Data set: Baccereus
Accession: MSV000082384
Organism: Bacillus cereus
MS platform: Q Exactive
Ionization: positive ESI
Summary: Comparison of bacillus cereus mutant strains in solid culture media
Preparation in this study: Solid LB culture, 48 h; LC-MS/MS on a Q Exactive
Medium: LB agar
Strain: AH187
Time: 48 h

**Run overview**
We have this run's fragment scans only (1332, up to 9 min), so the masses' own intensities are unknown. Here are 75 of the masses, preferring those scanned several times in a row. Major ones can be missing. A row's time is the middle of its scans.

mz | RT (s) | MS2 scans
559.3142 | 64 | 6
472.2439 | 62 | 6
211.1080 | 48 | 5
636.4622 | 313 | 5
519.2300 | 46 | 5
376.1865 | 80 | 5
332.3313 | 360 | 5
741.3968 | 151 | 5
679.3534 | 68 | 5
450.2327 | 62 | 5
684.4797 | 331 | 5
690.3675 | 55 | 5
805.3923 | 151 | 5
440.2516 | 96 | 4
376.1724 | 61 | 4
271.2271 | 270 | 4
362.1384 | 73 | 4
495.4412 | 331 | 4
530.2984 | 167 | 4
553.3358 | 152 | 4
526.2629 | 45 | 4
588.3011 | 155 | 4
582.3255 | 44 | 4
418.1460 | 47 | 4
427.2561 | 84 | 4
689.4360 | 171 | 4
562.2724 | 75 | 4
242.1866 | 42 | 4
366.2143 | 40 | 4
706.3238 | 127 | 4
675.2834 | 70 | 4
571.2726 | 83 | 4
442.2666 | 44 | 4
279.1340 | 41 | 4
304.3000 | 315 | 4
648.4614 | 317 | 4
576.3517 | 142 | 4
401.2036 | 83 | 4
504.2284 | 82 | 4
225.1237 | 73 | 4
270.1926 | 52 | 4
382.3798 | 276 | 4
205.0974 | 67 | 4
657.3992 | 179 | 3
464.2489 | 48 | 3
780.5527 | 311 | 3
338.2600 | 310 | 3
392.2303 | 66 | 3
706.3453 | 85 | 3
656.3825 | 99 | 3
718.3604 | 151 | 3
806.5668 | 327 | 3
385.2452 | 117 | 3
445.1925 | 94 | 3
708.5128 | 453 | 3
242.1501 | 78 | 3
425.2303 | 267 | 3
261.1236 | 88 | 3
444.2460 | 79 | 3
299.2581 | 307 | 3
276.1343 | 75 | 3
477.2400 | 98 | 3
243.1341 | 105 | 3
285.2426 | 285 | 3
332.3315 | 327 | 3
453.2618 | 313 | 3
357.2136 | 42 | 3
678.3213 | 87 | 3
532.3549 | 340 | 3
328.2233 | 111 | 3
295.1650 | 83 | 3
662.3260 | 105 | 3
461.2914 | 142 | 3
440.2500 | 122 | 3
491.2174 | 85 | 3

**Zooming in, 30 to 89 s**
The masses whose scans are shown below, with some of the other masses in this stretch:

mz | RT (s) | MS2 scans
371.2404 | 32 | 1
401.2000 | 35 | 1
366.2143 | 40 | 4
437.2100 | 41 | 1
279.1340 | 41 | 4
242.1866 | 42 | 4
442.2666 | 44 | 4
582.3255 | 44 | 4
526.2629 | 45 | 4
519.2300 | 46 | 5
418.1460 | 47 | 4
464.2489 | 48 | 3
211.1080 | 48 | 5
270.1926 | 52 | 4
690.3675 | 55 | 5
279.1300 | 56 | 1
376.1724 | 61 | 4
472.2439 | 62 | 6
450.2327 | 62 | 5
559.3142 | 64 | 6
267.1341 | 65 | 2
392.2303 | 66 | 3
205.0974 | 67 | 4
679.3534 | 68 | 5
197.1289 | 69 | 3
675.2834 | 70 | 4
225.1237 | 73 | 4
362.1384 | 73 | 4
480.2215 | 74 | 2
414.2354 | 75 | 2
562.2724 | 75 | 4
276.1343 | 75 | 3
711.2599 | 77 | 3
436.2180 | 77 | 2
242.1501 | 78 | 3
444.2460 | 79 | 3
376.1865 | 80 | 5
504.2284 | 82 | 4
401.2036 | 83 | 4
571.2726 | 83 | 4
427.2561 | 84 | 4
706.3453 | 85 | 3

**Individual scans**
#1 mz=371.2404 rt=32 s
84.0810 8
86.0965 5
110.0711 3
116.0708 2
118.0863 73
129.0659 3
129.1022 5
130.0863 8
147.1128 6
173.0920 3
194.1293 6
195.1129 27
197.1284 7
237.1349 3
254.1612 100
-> By mass alone: 147.1128 C6H15N2O2+, 130.0863 C6H12NO2+, 129.1022 C6H13N2O+, 118.0863 C5H12NO2+, 84.0810 C5H10N+. Candidate ion formulas, none certain: C16H31N6O4+, score 0.16.

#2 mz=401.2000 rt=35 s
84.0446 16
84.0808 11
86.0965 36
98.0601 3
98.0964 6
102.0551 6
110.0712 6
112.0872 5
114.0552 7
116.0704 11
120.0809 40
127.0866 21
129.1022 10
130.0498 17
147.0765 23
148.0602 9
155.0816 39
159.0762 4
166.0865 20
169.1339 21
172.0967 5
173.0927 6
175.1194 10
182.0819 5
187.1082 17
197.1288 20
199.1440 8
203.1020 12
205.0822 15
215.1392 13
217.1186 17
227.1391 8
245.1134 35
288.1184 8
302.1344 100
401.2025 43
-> By mass alone: 169.1339 C9H17N2O+, 155.0816 C7H11N2O2+, 147.0765 C5H11N2O3+, 130.0498 C5H8NO3+, 129.1022 C6H13N2O+, 127.0866 C6H11N2O+, 120.0809 C8H10N+, 116.0704 C5H10NO2+, 114.0552 C5H8NO2+, 110.0712 C5H8N3+, 102.0551 C4H8NO2+, 98.0964 C6H12N+, 86.0965 C5H12N+, 84.0808 C5H10N+, 84.0446 C4H6NO+. Possible markers: 120.0809 (phenylalanine immonium), 86.0965 (leucine or isoleucine immonium), 84.0446 (glutamate or glutamine fragment).

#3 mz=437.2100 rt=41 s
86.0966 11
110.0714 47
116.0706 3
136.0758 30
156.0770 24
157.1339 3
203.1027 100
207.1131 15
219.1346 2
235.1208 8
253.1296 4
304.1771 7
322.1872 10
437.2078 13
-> By mass alone: 156.0770 C6H10N3O2+, 136.0758 C8H10NO+, 110.0714 C5H8N3+, 86.0966 C5H12N+. Possible markers: 136.0758 (tyrosine immonium), 110.0714 (histidine immonium).

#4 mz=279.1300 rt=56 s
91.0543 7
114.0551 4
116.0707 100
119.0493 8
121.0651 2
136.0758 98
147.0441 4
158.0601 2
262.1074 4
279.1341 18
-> Candidate ion formulas, none certain: C9H19N4O6+, score 0.52. Top candidate: [M+H]+ of C9H18N4O6. Assuming C9H19N4O6+: fragments: 136.0758 C8H10NO+, 116.0707 C5H10NO2+, 114.0551 C5H8NO2+, 91.0543 C7H7+.

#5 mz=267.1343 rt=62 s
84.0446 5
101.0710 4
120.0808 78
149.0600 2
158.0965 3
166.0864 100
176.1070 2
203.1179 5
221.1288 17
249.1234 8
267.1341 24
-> Likely H-Thr-Phe-OH, CC(O)C(N)C(=O)NC(Cc1ccccc1)C(=O)O or a close isomer (C13H18N2O4, [M+H]+). Confidence 0.86. Likely class: Carboxylic acids and derivatives.
Annotated peaks:
  84.0446 C4H6NO+ (loss of C9H13NO3)
  120.0808 C8H10N+ (loss of C5H9NO4)
  166.0864 C9H12NO2+ (loss of C4H7NO2)
  203.1179 C12H15N2O+ (loss of CH2O2 + H2O)
  221.1288 C12H17N2O2+ (loss of CH2O2)
  249.1234 C13H17N2O3+ (loss of H2O)
  267.1341 precursor

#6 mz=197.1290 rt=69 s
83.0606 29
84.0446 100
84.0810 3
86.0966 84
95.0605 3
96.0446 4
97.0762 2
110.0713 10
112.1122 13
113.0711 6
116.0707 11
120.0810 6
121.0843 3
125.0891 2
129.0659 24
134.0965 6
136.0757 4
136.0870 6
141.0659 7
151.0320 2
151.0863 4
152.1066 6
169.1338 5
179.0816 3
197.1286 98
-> Ion formula C10H17N2O2+; adduct and structure open. Confidence 0.93. Likely class: Carboxylic acids and derivatives.
Annotated peaks:
  83.0606 C4H7N2+ (loss of C6H10O2)
  84.0446 C4H6NO+ (loss of C6H11NO)
  86.0966 C5H12N+ (loss of C5H5NO2)
  112.1122 C7H14N+ (loss of C3H3NO2)
  113.0711 C5H9N2O+ (loss of C5H8O)
  116.0707 C5H10NO2+ (loss of C5H7N)
  120.0810 C8H10N+ (loss of C2H7NO2)
  129.0659 C5H9N2O2+ (loss of C5H8)
  134.0965 C9H12N+ (loss of CH5NO2)
  141.0659 C6H9N2O2+ (loss of C4H8)
  152.1066 C9H14NO+ (loss of CH3NO)
  169.1338 C9H17N2O+ (loss of CO)
  197.1286 precursor
Candidates, with the chance of each:
  N-(2-hydroxy-3-methylbutyl)-5-oxopyrrolidine-2-carboxamide, CC(C)C(O)CNC(=O)C1CCC(=O)N1 as [M+H-H2O]+: 6%
  Fasoracetam, O=C1CCC(C(=O)N2CCCCC2)N1 as [M+H]+: 6%
  N-(3-hydroxypentyl)-5-oxopyrrolidine-2-carboxamide, CCC(O)CCNC(=O)C1CCC(=O)N1 as [M+H-H2O]+: 3%
  none of these: 85%

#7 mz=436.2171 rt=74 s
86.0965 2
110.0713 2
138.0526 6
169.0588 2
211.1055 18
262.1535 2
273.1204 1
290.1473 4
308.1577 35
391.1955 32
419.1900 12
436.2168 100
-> C18H31N5NaO6+; most likely C18H31N5O6 as [M+Na]+. No structure assigned. Confidence 1.00. Likely class: Polypeptides.
Annotated peaks:
  86.0965 C5H12N+
  110.0713 C5H8N3+
  138.0526 C5H9NNaO2+
  169.0588 C5H10N2NaO3+
  211.1055 C8H16N2NaO3+
  262.1535 C12H21N3NaO2+ (loss of C6H10N2O4)
  391.1955 C17H28N4NaO5+ (loss of CH3NO)
  419.1900 C18H28N4NaO6+ (loss of NH3)
  436.2168 precursor
Candidates for C18H31N5O6 [M+Na]+, with the chance of each:
  CC(C)CC(N)C(=O)NCC(=O)N1CCCC1C(=O)NC(CCC(N)=O)C(=O)O (in silico): 7%
  CCC(C)C(N)C(=O)NCC(=O)N1CCCC1C(=O)NC(CCC(N)=O)C(=O)O (in silico): 3%
  none of these: 90%

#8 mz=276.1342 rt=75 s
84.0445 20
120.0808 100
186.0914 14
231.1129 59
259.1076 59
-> Ion formula C14H18N3O3+; adduct and structure open. Confidence 1.00. Likely class: Carboxylic acids and derivatives.
Annotated peaks:
  84.0445 C4H6NO+ (loss of C10H12N2O2)
  120.0808 C8H10N+ (loss of C6H8N2O3)
  186.0914 C12H12NO+ (loss of C2H6N2O2)
  231.1129 C13H15N2O2+ (loss of CH3NO)
  259.1076 C14H15N2O3+ (loss of NH3)

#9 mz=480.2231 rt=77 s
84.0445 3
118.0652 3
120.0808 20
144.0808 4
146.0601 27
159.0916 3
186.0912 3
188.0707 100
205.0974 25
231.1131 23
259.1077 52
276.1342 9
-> [M+H]+ of C25H29N5O5; a weak lead is NC(=O)CCC(N)C(=O)NC(Cc1ccccc1)C(=O)NC(Cc1c[nH]c2ccccc12)C(=O)O or something close to it. Confidence 0.52.
Annotated peaks:
  120.0808 C8H10N+
  144.0808 C10H10N+
  146.0601 C9H8NO+
  188.0707 C11H10NO2+
  205.0974 C11H13N2O2+
  231.1131 C13H15N2O2+
  259.1077 C14H15N2O3+
  276.1342 C14H18N3O3+
Candidates, with the chance of each:
  NC(=O)CCC(N)C(=O)NC(Cc1ccccc1)C(=O)NC(Cc1c[nH]c2ccccc12)C(=O)O as [M+H]+: 41%
  O=C(CCC1NC(=O)C(Cc2ccccc2)NC1=O)NC(Cc1c[nH]c2ccccc12)C(=O)O as [M+NH4]+: 6%
  none of these: 53%

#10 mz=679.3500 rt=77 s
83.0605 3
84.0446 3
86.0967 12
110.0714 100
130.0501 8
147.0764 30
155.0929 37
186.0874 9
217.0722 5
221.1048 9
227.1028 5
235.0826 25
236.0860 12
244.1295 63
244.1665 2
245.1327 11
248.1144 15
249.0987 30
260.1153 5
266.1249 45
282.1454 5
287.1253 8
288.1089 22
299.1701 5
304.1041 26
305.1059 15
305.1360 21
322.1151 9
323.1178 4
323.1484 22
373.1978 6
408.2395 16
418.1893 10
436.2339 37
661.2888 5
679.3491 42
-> C29H47N10O9+; most likely C29H46N10O9 as [M+H]+. No structure assigned. Confidence 0.97. Likely class: Polypeptides.
Annotated peaks:
  86.0967 C5H12N+
  110.0714 C5H8N3+
  130.0501 C5H8NO3+
  147.0764 C5H11N2O3+
  155.0929 C6H11N4O+
  186.0874 C7H12N3O3+
  217.0722 C10H9N4O2+
  227.1028 C10H15N2O4+
  235.0826 C10H11N4O3+
  244.1295 C10H18N3O4+
  248.1144 C11H14N5O2+
  249.0987 C11H13N4O3+
  260.1153 C12H14N5O2+
  679.3491 precursor

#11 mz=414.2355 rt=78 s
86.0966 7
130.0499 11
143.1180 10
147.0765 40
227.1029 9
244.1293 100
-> Comes out with scan 7, and together they fit one molecule, C18H31N5O6, as [M+Na]+ there and [M+H]+ here. That would make the ion C18H32N5O6+.
Annotated peaks:
  86.0966 C5H12N+
  130.0499 C5H8NO3+
  143.1180 C7H15N2O+
  147.0765 C5H11N2O3+
  227.1029 C10H15N2O4+ (loss of C8H17N3O2)
  244.1293 C10H18N3O4+ (loss of C8H14N2O2)
Candidates for C18H31N5O6 [M+H]+, with the chance of each:
  CC(C)CC(NC(=O)CN)C(=O)N1CCCC1C(=O)NC(CCC(N)=O)C(=O)O (in silico): 6%
  CCC(C)C(NC(=O)CN)C(=O)N1CCCC1C(=O)NC(CCC(N)=O)C(=O)O (in silico): 5%
  none of these: 89%

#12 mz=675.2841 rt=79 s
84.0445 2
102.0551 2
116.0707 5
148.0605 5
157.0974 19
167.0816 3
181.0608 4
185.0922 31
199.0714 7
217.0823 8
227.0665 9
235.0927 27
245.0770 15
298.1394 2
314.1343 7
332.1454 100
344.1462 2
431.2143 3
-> C27H43N6O14+; most likely C27H42N6O14 as [M+H]+. No structure assigned. Confidence 0.98. Likely class: Polypeptides.
Annotated peaks:
  116.0707 C5H10NO2+
  148.0605 C5H10NO4+
  157.0974 C7H13N2O2+
  185.0922 C8H13N2O3+
  199.0714 C8H11N2O4+
  217.0823 C8H13N2O5+
  227.0665 C9H11N2O5+
  235.0927 C8H15N2O6+
  245.0770 C9H13N2O6+
  314.1343 C13H20N3O6+
  332.1454 C13H22N3O7+

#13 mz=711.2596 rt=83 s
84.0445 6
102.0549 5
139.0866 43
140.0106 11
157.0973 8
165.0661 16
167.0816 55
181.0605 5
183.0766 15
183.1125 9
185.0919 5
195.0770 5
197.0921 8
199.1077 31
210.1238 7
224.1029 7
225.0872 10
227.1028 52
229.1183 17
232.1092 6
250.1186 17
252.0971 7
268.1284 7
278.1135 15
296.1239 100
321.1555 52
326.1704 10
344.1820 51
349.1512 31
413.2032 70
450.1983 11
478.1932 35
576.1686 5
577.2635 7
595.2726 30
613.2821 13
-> Best formula C27H42N4O18 as [M+H]+; not identified further.
Annotated peaks:
  84.0445 C4H6NO+
  102.0549 C4H8NO2+
  139.0866 C7H11N2O+
  140.0106 C6H4O4+•
  157.0973 C7H13N2O2+
  165.0661 C8H9N2O2+
  167.0816 C8H11N2O2+
  181.0605 C8H9N2O3+
  183.0766 C8H11N2O3+
  183.1125 C9H15N2O2+
  185.0919 C8H13N2O3+
  195.0770 C9H11N2O3+
  197.0921 C9H13N2O3+
  199.1077 C9H15N2O3+
  210.1238 C10H16N3O2+
  224.1029 C10H14N3O3+
  225.0872 C10H13N2O4+
  227.1028 C10H15N2O4+
  229.1183 C10H17N2O4+
  232.1092 C12H14N3O2+
  250.1186 C12H16N3O3+
  252.0971 C11H14N3O4+
  268.1284 C12H18N3O4+
  278.1135 C13H16N3O4+
  296.1239 C13H18N3O5+
  326.1704 C15H24N3O5+
  344.1820 C15H26N3O6+
  450.1983 C19H32NO11+
  478.1932 C20H32NO12+
  576.1686 C22H30N3O15+ (loss of C5H13NO3)
  577.2635 C25H41N2O13+ (loss of C2H2N2O5)
  595.2726 C25H43N2O14+ (loss of C2N2O4)

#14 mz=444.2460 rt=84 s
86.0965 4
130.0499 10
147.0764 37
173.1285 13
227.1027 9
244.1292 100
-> C19H34N5O7+; most likely C19H33N5O7 as [M+H]+. No structure assigned. Confidence 0.99.
Annotated peaks:
  130.0499 C5H8NO3+
  147.0764 C5H11N2O3+
  173.1285 C8H17N2O2+
  227.1027 C10H15N2O4+
  244.1292 C10H18N3O4+
Candidates for C19H33N5O7 [M+H]+, with the chance of each:
  CCC(C)C(NC(=O)C(N)CO)C(=O)N1CCCC1C(=O)NC(CCC(N)=O)C(=O)O (in silico): 13%
  CC(C)CC(NC(=O)C(N)CO)C(=O)N1CCCC1C(=O)NC(CCC(N)=O)C(=O)O (in silico): 6%
  none of these: 81%

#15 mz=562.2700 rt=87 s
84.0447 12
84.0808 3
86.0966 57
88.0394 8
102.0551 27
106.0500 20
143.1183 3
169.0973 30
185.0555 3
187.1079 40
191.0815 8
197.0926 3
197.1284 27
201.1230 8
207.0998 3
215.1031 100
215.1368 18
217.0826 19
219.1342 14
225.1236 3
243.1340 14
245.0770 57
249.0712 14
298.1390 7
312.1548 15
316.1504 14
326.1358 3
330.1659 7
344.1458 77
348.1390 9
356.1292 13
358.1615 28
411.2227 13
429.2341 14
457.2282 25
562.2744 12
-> C23H40N5O11+; most likely C23H39N5O11 as [M+H]+. No structure assigned. Confidence 0.99.
Annotated peaks:
  84.0447 C4H6NO+
  86.0966 C5H12N+
  88.0394 C3H6NO2+
  102.0551 C4H8NO2+
  106.0500 C3H8NO3+
  169.0973 C8H13N2O2+
  187.1079 C8H15N2O3+
  191.0815 C10H11N2O2+
  197.1284 C10H17N2O2+
  201.1230 C9H17N2O3+
  215.1031 C9H15N2O4+
  217.0826 C8H13N2O5+
  219.1342 C9H19N2O4+
  243.1340 C11H19N2O4+
  245.0770 C9H13N2O6+
  298.1390 C13H20N3O5+
  312.1548 C14H22N3O5+
  316.1504 C13H22N3O6+
  330.1659 C14H24N3O6+
  344.1458 C14H22N3O7+
  348.1390 C13H22N3O8+
  356.1292 C11H22N3O10+
  358.1615 C15H24N3O7+
  457.2282 C20H33N4O8+ (loss of C3H7NO3)
  562.2744 precursor
Candidates for C23H39N5O11 [M+H]+, with the chance of each:
  CCC(C)C(NC(=O)C(CCC(=O)O)NC(=O)C(CC(=O)O)NC(=O)C(N)C(C)C)C(=O)NC(CO)C(=O)O (in silico): 6%
  CC(C)CC(NC(=O)C(CCC(=O)O)NC(=O)C(CC(=O)O)NC(=O)C(N)C(C)C)C(=O)NC(CO)C(=O)O (in silico): 4%
  none of these: 90%

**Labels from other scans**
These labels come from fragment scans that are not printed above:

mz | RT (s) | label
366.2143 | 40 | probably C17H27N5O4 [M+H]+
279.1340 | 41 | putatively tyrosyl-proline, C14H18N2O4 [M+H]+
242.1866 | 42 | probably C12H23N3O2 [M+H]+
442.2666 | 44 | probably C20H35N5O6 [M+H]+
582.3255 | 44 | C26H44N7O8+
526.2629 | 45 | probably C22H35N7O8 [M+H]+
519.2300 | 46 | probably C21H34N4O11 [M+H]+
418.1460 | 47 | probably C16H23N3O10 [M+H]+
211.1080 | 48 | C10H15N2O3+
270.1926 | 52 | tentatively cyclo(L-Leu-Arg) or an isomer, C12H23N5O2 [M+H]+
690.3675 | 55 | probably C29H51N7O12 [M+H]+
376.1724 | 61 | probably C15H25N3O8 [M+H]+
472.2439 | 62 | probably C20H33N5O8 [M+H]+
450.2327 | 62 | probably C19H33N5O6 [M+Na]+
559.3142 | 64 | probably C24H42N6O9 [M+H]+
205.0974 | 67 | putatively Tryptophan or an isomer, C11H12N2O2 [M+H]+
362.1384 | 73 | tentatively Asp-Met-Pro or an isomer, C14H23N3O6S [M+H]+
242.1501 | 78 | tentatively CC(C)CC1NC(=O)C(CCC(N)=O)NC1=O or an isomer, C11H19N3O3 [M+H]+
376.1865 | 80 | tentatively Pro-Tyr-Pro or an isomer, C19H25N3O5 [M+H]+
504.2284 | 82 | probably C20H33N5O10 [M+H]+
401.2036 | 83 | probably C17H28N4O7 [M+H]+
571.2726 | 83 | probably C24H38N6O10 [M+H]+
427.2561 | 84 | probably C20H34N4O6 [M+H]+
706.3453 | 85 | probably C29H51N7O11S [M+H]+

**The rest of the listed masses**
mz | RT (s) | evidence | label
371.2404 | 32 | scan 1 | unknown
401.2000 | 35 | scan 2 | unknown
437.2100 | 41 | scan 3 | unknown
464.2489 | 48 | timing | probably [M+Na]+ of the molecule that gives 442.2666 (C20H35N5O6)
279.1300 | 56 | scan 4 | unknown
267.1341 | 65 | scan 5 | likely H-Thr-Phe-OH or an isomer, C13H18N2O4 [M+H]+
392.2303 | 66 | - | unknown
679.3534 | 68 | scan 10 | probably C29H46N10O9 [M+H]+
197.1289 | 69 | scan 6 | C10H17N2O2+
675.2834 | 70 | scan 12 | probably C27H42N6O14 [M+H]+
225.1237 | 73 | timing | probably [M+H-NH3]+ of the molecule that gives 242.1501 (tentatively CC(C)CC1NC(=O)C(CCC(N)=O)NC1=O or an isomer)
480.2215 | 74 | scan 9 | tentatively NC(=O)CCC(N)C(=O)NC(Cc1ccccc1)C(=O)NC(Cc1c[nH]c2ccccc12)C(=O)O or an isomer, C25H29N5O5 [M+H]+
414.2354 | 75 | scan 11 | probably C18H31N5O6 [M+H]+
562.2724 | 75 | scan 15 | probably C23H39N5O11 [M+H]+
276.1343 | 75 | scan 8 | C14H18N3O3+
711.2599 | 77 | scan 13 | probably C27H42N4O18 [M+H]+
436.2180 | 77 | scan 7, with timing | probably [M+Na]+ of the molecule that gives 414.2354 (C18H31N5O6)
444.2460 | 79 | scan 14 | probably C19H33N5O7 [M+H]+

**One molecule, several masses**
- At 44 s, 2 masses probably come from one molecule, C20H35N5O6: 442.2666 [M+H]+ and 464.2489 [M+Na]+.
- At 75 s, 2 masses probably come from one molecule, C18H31N5O6: 414.2354 [M+H]+ and 436.2180 [M+Na]+.
- At 78 s, 2 masses probably come from one molecule, tentatively CC(C)CC1NC(=O)C(CCC(N)=O)NC1=O or an isomer (C11H19N3O3): 242.1501 [M+H]+ and 225.1237 [M+H-NH3]+.